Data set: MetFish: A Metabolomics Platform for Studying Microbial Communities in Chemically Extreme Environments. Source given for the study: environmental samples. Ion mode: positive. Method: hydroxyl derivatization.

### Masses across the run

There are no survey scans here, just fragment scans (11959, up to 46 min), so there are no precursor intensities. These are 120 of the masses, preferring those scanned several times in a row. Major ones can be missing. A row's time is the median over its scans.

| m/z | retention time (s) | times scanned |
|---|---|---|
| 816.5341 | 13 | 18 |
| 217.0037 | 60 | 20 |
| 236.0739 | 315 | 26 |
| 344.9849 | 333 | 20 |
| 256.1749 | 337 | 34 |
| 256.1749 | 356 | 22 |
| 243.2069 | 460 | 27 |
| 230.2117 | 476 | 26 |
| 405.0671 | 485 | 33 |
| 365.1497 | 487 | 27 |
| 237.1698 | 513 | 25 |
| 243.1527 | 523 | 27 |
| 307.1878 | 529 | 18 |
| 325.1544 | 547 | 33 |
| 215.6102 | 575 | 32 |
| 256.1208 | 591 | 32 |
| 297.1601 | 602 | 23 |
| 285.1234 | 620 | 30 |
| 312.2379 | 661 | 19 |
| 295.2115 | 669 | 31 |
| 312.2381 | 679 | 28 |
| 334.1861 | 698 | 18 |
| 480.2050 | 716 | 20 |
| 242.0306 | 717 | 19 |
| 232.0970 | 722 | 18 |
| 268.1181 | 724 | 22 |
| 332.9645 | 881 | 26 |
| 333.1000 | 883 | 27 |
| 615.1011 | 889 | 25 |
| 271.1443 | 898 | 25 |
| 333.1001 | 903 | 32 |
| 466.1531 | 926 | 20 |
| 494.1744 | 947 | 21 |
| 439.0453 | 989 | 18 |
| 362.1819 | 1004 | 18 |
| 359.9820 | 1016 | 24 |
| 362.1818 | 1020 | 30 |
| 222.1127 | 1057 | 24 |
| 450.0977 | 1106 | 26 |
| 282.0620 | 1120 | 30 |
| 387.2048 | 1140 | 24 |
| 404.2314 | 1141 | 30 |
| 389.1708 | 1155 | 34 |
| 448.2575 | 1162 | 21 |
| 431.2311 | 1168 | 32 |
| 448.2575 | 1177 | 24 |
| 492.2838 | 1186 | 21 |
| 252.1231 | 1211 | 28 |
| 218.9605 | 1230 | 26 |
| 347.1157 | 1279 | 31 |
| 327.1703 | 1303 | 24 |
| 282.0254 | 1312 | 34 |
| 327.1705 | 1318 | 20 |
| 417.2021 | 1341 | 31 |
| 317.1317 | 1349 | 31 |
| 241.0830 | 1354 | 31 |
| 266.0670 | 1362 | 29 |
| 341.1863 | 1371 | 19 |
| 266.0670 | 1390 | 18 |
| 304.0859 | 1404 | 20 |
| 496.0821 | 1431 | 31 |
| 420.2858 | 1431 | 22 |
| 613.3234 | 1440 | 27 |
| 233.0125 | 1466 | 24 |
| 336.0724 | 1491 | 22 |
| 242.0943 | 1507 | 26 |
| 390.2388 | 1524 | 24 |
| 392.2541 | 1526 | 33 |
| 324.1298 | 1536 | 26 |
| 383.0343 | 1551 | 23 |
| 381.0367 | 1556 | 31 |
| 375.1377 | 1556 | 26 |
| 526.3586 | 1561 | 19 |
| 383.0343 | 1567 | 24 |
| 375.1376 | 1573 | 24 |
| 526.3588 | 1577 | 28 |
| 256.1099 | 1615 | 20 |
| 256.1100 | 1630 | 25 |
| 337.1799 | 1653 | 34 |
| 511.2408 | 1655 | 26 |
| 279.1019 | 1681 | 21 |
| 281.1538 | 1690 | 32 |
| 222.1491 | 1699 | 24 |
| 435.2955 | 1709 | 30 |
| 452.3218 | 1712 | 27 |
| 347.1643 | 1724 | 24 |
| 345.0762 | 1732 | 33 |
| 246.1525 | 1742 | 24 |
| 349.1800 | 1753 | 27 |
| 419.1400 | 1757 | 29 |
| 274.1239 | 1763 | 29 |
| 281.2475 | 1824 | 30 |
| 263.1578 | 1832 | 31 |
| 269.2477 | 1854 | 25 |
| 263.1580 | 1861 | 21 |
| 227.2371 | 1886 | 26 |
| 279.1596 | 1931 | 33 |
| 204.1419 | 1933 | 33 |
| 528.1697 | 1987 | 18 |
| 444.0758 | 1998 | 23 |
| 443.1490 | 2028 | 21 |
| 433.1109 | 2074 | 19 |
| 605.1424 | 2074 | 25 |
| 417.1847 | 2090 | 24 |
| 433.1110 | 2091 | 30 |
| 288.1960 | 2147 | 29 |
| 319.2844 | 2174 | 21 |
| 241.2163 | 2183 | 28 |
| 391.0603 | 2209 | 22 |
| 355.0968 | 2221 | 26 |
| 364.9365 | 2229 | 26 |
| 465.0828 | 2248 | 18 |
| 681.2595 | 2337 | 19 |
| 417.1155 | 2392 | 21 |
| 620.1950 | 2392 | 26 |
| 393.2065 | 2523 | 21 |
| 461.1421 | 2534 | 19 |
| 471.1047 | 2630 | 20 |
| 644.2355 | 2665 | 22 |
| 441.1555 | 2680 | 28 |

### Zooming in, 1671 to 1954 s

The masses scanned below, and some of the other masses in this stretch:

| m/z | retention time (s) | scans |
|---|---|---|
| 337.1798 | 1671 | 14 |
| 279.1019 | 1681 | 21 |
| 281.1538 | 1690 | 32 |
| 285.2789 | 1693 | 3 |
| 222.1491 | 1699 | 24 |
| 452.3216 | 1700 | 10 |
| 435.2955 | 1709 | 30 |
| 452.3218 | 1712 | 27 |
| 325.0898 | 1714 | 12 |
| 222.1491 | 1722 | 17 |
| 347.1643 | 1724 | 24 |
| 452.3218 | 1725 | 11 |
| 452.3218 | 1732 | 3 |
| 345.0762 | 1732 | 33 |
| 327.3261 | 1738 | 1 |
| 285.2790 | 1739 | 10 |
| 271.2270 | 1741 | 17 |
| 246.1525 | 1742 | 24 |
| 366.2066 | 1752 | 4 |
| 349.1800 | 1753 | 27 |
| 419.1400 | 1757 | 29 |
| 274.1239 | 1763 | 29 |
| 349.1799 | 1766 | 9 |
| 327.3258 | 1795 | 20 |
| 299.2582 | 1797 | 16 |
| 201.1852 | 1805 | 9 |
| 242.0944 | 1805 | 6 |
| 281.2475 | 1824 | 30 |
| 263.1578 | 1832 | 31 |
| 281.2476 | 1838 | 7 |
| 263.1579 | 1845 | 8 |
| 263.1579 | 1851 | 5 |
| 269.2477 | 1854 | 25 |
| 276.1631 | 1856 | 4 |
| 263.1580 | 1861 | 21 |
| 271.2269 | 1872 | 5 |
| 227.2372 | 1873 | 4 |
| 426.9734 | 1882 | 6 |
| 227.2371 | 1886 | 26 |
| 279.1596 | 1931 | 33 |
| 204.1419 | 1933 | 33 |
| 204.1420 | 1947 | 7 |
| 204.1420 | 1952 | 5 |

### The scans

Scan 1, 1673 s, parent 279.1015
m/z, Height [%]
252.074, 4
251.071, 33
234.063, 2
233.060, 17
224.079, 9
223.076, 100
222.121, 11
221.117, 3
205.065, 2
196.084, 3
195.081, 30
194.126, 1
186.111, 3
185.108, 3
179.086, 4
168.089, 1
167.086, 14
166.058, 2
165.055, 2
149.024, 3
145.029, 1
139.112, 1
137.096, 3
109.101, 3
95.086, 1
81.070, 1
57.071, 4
Ion C18H15O3+, likely [M+H]+ of C18H14O3; structure open. Confidence 0.94.
Structure candidates for C18H14O3 [M+H]+, most likely first: 2-ethoxy-3-phenylnaphthalene-1,4-dione, CCOC1=C(c2ccccc2)C(=O)c2ccccc2C1=O: 22%; 2-ethoxy-6-phenylnaphthalene-1,4-dione, CCOC1=CC(=O)c2cc(-c3ccccc3)ccc2C1=O: 12%; 2-(4-ethoxyphenyl)naphthalene-1,4-dione, CCOc1ccc(C2=CC(=O)c3ccccc3C2=O)cc1: 5%; 2-ethoxy-5-phenylnaphthalene-1,4-dione, CCOC1=CC(=O)c2c(cccc2-c2ccccc2)C1=O: 3%; something else: 58%
Fragment ions: 167.086 C13H11+; 195.081 C14H11O+; 223.076 C15H11O2+; 233.060 C16H9O2+; 251.071 C16H11O3+

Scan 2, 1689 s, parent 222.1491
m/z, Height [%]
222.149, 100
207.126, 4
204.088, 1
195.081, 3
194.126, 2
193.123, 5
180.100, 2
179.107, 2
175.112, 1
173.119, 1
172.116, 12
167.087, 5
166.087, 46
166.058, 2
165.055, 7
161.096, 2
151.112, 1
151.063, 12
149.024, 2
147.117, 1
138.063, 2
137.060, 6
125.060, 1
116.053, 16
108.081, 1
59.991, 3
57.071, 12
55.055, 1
Tentative composition C13H20NO2+. Confidence 0.90.
Fragment ions: 57.071 C4H9+; 137.060 C8H9O2+; 166.087 C9H12NO2+; 179.107 C11H15O2+; 193.123 C12H17O2+; 222.149 C13H20NO2+ (precursor)

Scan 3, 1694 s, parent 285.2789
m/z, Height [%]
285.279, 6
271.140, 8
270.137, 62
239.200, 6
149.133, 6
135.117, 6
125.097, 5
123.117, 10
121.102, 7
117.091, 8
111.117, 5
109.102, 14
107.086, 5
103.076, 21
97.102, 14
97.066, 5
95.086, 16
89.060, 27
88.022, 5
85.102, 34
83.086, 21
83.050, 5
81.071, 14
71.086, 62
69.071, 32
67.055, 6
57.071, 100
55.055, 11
[M+H]+ of C18H36O2; a weak lead is stearic acid, CCCCCCCCCCCCCCCCCC(=O)O or something close to it. Confidence 0.50. Class: Fatty Acyls.
Fragment ions: 55.055 C4H7+; 57.071 C4H9+; 67.055 C5H7+; 69.071 C5H9+; 71.086 C5H11+; 81.071 C6H9+; 83.050 C5H7O+; 83.086 C6H11+; 85.102 C6H13+; 95.086 C7H11+; 97.066 C6H9O+; 97.102 C7H13+; 103.076 C5H11O2+; 107.086 C8H11+; 109.102 C8H13+; 111.117 C8H15+; 117.091 C6H13O2+; 121.102 C9H13+; 123.117 C9H15+; 125.097 C8H13O+; 135.117 C10H15+; 149.133 C11H17+; 285.279 C18H37O2+ (precursor)

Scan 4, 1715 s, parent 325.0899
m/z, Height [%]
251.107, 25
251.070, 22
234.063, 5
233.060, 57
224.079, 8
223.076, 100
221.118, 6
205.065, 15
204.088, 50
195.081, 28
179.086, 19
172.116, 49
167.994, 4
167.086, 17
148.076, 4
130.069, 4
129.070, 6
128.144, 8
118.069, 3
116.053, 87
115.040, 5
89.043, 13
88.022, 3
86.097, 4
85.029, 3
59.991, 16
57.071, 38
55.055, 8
Fragments with one fitting formula: 57.071 C4H9+, 55.055 C4H7+.

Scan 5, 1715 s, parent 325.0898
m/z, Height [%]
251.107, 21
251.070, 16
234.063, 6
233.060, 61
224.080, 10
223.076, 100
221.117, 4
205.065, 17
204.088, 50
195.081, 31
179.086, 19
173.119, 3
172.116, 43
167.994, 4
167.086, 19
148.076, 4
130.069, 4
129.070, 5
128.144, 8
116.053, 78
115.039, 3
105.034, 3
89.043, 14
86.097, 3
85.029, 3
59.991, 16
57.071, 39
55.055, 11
Fragments with one fitting formula: 57.071 C4H9+, 55.055 C4H7+.

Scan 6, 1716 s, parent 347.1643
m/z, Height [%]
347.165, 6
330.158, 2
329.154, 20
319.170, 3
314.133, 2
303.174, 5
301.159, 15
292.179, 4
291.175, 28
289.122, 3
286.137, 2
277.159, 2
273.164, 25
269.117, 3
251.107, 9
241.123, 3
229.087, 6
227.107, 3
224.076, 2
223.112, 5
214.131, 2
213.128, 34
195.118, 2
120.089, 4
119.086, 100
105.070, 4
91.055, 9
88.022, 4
Ion C23H23O3+, likely [M+H]+ of C23H22O3; structure open. Confidence 0.75.
Fragment ions: 91.055 C7H7+; 105.070 C8H9+; 119.086 C9H11+; 213.128 C15H17O+; 223.112 C16H15O+; 229.087 C14H13O3+; 251.107 C17H15O2+; 273.164 C21H21+; 291.175 C21H23O+; 301.159 C22H21O+; 303.174 C22H23O+; 329.154 C23H21O2+; 347.165 C23H23O3+ (precursor)

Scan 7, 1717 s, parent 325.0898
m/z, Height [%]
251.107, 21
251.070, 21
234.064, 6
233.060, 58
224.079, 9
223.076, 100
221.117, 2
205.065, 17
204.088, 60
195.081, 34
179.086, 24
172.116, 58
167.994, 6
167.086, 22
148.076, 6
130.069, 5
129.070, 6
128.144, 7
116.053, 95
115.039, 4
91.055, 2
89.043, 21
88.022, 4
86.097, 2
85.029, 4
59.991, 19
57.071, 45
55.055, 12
Fragments with one fitting formula: 57.071 C4H9+, 55.055 C4H7+.

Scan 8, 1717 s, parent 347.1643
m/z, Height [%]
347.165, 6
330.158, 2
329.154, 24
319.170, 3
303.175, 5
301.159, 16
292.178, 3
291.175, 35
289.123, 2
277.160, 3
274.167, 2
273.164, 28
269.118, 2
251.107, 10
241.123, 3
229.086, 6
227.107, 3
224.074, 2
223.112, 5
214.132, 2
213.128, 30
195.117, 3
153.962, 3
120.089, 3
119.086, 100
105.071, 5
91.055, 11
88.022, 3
Ion C23H23O3+, likely [M+H]+ of C23H22O3; structure open. Confidence 0.75.
Fragment ions: 91.055 C7H7+; 105.071 C8H9+; 119.086 C9H11+; 213.128 C15H17O+; 223.112 C16H15O+; 229.086 C14H13O3+; 251.107 C17H15O2+; 273.164 C21H21+; 291.175 C21H23O+; 301.159 C22H21O+; 303.175 C22H23O+; 329.154 C23H21O2+; 347.165 C23H23O3+ (precursor)

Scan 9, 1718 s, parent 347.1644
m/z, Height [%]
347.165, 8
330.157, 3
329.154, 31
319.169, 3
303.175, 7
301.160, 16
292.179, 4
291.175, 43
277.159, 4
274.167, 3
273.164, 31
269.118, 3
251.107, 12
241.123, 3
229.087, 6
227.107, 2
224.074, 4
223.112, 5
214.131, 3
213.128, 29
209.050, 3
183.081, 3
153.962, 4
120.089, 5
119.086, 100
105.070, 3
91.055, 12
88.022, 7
Ion C23H23O3+, likely [M+H]+ of C23H22O3; structure open. Confidence 0.76.
Fragment ions: 91.055 C7H7+; 119.086 C9H11+; 213.128 C15H17O+; 223.112 C16H15O+; 229.087 C14H13O3+; 251.107 C17H15O2+; 273.164 C21H21+; 291.175 C21H23O+; 301.160 C22H21O+; 303.175 C22H23O+; 329.154 C23H21O2+; 347.165 C23H23O3+ (precursor)

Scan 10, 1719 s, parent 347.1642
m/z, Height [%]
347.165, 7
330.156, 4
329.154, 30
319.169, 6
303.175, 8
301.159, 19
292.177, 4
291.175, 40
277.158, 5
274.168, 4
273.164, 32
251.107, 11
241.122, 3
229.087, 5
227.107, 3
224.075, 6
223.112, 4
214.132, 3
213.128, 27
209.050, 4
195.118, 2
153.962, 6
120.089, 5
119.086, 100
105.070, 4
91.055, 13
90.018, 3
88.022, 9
Ion C23H23O3+, likely [M+H]+ of C23H22O3; structure open. Confidence 0.76.
Fragment ions: 91.055 C7H7+; 119.086 C9H11+; 213.128 C15H17O+; 229.087 C14H13O3+; 251.107 C17H15O2+; 273.164 C21H21+; 277.158 C20H21O+; 291.175 C21H23O+; 301.159 C22H21O+; 303.175 C22H23O+; 319.169 C22H23O2+; 329.154 C23H21O2+; 347.165 C23H23O3+ (precursor)

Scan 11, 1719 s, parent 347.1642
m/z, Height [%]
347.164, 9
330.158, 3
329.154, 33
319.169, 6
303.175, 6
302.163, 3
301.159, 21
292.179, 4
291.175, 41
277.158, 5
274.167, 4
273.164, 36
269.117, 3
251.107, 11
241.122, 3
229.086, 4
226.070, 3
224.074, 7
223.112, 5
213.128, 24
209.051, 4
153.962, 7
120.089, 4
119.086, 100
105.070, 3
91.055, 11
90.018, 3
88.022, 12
Ion C23H23O3+, likely [M+H]+ of C23H22O3; structure open. Confidence 0.77.
Fragment ions: 91.055 C7H7+; 119.086 C9H11+; 213.128 C15H17O+; 223.112 C16H15O+; 229.086 C14H13O3+; 251.107 C17H15O2+; 273.164 C21H21+; 277.158 C20H21O+; 291.175 C21H23O+; 301.159 C22H21O+; 303.175 C22H23O+; 319.169 C22H23O2+; 329.154 C23H21O2+; 347.164 C23H23O3+ (precursor)

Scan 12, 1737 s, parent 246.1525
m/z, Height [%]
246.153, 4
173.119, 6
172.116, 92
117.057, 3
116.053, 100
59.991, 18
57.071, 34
Ion C12H24NO2S+, likely [M+H]+ of C12H23NO2S; structure open. Confidence 0.98.
Structure candidates for C12H23NO2S [M+H]+, most likely first: CCCCN(CCCC)C(=S)C(=O)OCC (in silico): 12%; something else: 88%
Fragment ions: 57.071 C4H9+; 59.991 CH2NS+; 116.053 C5H10NS+; 172.116 C9H18NS+; 246.153 C12H24NO2S+ (precursor)

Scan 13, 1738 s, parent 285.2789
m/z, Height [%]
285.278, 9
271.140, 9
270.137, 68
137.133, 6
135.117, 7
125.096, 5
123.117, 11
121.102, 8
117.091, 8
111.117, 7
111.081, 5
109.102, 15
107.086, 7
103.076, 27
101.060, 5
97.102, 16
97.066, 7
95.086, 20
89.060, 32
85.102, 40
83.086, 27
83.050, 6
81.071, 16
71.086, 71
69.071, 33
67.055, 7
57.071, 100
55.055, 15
[M+H]+ of C18H36O2; a weak lead is stearic acid, CCCCCCCCCCCCCCCCCC(=O)O or something close to it. Confidence 0.50.
Fragment ions: 55.055 C4H7+; 57.071 C4H9+; 67.055 C5H7+; 69.071 C5H9+; 71.086 C5H11+; 81.071 C6H9+; 83.050 C5H7O+; 83.086 C6H11+; 85.102 C6H13+; 95.086 C7H11+; 97.066 C6H9O+; 97.102 C7H13+; 101.060 C5H9O2+; 103.076 C5H11O2+; 107.086 C8H11+; 109.102 C8H13+; 111.081 C7H11O+; 111.117 C8H15+; 117.091 C6H13O2+; 121.102 C9H13+; 123.117 C9H15+; 125.096 C8H13O+; 135.117 C10H15+; 137.133 C10H17+; 285.278 C18H37O2+ (precursor)

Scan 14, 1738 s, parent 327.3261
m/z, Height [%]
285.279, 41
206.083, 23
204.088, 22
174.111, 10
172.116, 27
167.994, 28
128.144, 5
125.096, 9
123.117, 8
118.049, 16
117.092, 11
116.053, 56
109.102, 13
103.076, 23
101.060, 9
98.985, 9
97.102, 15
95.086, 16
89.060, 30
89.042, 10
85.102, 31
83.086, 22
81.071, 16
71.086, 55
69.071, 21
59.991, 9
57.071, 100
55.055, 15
Ion C21H43O2+, likely [M+H]+ of C21H42O2; structure open. Confidence 0.99. Class: Fatty Acyls.
Fragment ions: 55.055 C4H7+; 57.071 C4H9+; 69.071 C5H9+; 71.086 C5H11+; 81.071 C6H9+; 83.086 C6H11+; 85.102 C6H13+; 95.086 C7H11+; 97.102 C7H13+; 101.060 C5H9O2+; 103.076 C5H11O2+; 109.102 C8H13+; 117.092 C6H13O2+; 123.117 C9H15+; 125.096 C8H13O+; 285.279 C18H37O2+

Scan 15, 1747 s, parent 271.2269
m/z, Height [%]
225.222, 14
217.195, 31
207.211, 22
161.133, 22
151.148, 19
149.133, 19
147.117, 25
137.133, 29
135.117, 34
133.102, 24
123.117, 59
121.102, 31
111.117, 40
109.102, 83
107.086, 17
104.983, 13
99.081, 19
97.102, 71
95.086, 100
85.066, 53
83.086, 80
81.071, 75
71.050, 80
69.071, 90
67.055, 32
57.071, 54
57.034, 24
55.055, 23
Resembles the [M+H]+ spectrum of FA 16:1 (m/z 255.2319); the precursor differs by +O. Ion C16H31O3+, neutral C16H30O3. Reads as an extra oxygen (hydroxylated or oxidized form). Treat the relationship as a lead only.
Fragment ions: 55.055 C4H7+; 57.034 C3H5O+; 57.071 C4H9+; 67.055 C5H7+; 69.071 C5H9+; 71.050 C4H7O+; 81.071 C6H9+; 83.086 C6H11+; 85.066 C5H9O+; 95.086 C7H11+; 97.102 C7H13+; 99.081 C6H11O+; 107.086 C8H11+; 109.102 C8H13+; 111.117 C8H15+; 121.102 C9H13+; 123.117 C9H15+; 135.117 C10H15+; 137.133 C10H17+; 149.133 C11H17+; 151.148 C11H19+

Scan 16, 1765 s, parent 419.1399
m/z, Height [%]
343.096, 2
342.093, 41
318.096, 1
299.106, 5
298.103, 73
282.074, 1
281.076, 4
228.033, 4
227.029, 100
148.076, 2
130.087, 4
Ion C16H21F6N2O4+, likely [M+NH4]+ of C16H17F6NO4; structure open. Confidence 0.96.
Structure candidates for C16H17F6NO4 [M+NH4]+, most likely first: COC(=O)C(NC(=O)OCc1cc(C(F)(F)F)cc(C(F)(F)F)c1)C(C)C (in silico): 16%; CCCC(NC(=O)OCc1cc(C(F)(F)F)cc(C(F)(F)F)c1)C(=O)OC (in silico): 5%; something else: 79%
Fragment ions: 130.087 C6H12NO2+; 298.103 C13H14F6N+; 342.093 C14H14F6NO2+

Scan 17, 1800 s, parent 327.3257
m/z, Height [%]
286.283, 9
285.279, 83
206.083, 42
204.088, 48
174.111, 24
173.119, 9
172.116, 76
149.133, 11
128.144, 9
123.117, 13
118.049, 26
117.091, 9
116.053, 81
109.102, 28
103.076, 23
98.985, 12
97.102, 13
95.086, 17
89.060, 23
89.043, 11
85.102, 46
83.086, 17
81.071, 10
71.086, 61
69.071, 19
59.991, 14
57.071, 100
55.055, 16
Ion C21H43O2+, likely [M+H]+ of C21H42O2; structure open. Confidence 1.00. Class: Fatty Acyls.
Fragment ions: 55.055 C4H7+; 57.071 C4H9+; 69.071 C5H9+; 71.086 C5H11+; 81.071 C6H9+; 83.086 C6H11+; 85.102 C6H13+; 95.086 C7H11+; 97.102 C7H13+; 103.076 C5H11O2+; 109.102 C8H13+; 117.091 C6H13O2+; 123.117 C9H15+; 149.133 C11H17+; 285.279 C18H37O2+

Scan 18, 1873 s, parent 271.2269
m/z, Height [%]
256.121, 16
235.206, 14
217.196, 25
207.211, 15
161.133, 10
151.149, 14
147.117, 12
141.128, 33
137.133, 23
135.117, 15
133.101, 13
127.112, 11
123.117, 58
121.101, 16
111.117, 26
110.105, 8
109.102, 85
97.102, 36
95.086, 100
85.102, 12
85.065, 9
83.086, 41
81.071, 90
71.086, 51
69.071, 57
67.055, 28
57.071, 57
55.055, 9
Level 3: related to the [M+H]+ ion of 8-hydroxy-8-(3-octyloxiran-2-yl)octanoic acid, CCCCCCCCC1OC1C(O)CCCCCCC(=O)O, with -C2H4O (-44.0262 Da). Likely C16H30O3, observed as [M+H]+. Treat the relationship as a lead only.
Fragment ions: 55.055 C4H7+; 57.071 C4H9+; 67.055 C5H7+; 69.071 C5H9+; 71.086 C5H11+; 81.071 C6H9+; 83.086 C6H11+; 95.086 C7H11+; 97.102 C7H13+; 109.102 C8H13+; 111.117 C8H15+; 121.101 C9H13+; 123.117 C9H15+; 133.101 C10H13+; 135.117 C10H15+; 137.133 C10H17+; 141.128 C9H17O+; 217.196 C16H25+; 235.206 C16H27O+

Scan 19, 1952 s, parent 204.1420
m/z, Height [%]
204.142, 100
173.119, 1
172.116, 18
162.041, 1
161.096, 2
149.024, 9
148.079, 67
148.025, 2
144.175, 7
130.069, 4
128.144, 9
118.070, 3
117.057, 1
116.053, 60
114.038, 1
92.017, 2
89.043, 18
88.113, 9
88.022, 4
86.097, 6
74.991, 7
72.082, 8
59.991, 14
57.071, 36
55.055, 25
Ion C10H22NOS+, likely [M+H]+ of C10H21NOS; structure open. Confidence 0.96. Class: Organonitrogen compounds.
Structure candidates for C10H21NOS [M+H]+, most likely first: O-methyl N,N-dibutylcarbamothioate, CCCCN(CCCC)C(=S)OC: 51%; something else: 49%
Fragment ions: 55.055 C4H7+; 57.071 C4H9+; 59.991 CH2NS+; 72.082 C4H10N+; 74.991 C2H3OS+; 86.097 C5H12N+; 88.022 C3H6NS+; 88.113 C5H14N+; 89.043 C4H9S+; 116.053 C5H10NS+; 118.070 C5H12NS+; 128.144 C8H18N+; 130.069 C6H12NS+; 144.175 C9H22N+; 148.079 C6H14NOS+; 172.116 C9H18NS+; 204.142 C10H22NOS+ (precursor)

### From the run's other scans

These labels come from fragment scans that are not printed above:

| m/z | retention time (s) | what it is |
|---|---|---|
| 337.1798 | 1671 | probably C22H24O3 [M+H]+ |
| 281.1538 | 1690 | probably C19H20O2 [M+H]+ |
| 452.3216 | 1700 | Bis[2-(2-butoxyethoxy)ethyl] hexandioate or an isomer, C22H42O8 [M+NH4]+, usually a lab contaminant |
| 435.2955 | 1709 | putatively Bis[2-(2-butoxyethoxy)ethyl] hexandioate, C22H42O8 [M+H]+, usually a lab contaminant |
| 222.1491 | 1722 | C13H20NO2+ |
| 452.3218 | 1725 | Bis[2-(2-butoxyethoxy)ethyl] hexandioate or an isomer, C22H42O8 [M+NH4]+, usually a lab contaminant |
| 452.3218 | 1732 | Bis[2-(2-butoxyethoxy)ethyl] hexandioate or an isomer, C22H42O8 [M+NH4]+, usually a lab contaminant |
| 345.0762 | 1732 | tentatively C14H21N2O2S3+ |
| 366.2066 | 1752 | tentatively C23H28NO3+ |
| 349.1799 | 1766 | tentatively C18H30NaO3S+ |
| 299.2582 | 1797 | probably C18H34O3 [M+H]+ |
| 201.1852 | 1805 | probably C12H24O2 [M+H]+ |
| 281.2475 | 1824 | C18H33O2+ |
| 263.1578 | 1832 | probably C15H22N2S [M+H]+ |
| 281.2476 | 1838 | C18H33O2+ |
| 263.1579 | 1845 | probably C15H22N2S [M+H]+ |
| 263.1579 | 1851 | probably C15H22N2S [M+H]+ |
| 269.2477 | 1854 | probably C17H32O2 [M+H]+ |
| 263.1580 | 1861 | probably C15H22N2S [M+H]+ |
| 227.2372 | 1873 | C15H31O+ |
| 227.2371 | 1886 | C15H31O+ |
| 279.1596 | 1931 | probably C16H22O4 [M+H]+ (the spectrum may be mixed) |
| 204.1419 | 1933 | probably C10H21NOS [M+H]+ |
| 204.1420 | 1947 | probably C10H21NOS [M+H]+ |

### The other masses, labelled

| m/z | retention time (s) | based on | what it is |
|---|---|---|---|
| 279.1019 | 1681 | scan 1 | probably C18H14O3 [M+H]+ |
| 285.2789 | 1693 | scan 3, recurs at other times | tentatively stearic acid or an isomer, C18H36O2 [M+H]+ (perhaps background, or a peak's tail) |
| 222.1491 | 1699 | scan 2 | tentatively C13H20NO2+ |
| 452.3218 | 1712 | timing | probably [M+NH4]+ of the molecule that gives 435.2955 (putatively Bis[2-(2-butoxyethoxy)ethyl] hexandioate), usually a lab contaminant |
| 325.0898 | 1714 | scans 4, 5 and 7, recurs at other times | unknown (perhaps background, or a peak's tail) |
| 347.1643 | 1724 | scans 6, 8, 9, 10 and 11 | probably C23H22O3 [M+H]+ |
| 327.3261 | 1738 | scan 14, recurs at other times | probably C21H42O2 [M+H]+ (perhaps background, or a peak's tail) |
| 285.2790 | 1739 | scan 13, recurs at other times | tentatively stearic acid or an isomer, C18H36O2 [M+H]+ (perhaps background, or a peak's tail) |
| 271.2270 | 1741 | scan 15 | probably C16H30O3 [M+H]+ |
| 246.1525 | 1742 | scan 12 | probably C12H23NO2S [M+H]+ |
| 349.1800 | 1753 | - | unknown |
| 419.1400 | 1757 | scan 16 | probably C16H17F6NO4 [M+NH4]+ |
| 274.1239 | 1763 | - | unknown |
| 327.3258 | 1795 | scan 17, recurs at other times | probably C21H42O2 [M+H]+ (perhaps background, or a peak's tail) |
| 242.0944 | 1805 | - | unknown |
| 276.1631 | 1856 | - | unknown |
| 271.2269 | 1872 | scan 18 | probably C16H30O3 [M+H]+ |
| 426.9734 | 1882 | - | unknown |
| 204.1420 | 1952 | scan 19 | probably C10H21NOS [M+H]+ |

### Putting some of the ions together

- At 1709 s, 2 masses probably come from one molecule, putatively Bis[2-(2-butoxyethoxy)ethyl] hexandioate (C22H42O8), usually a lab contaminant: 435.2955 [M+H]+ and 452.3218 [M+NH4]+.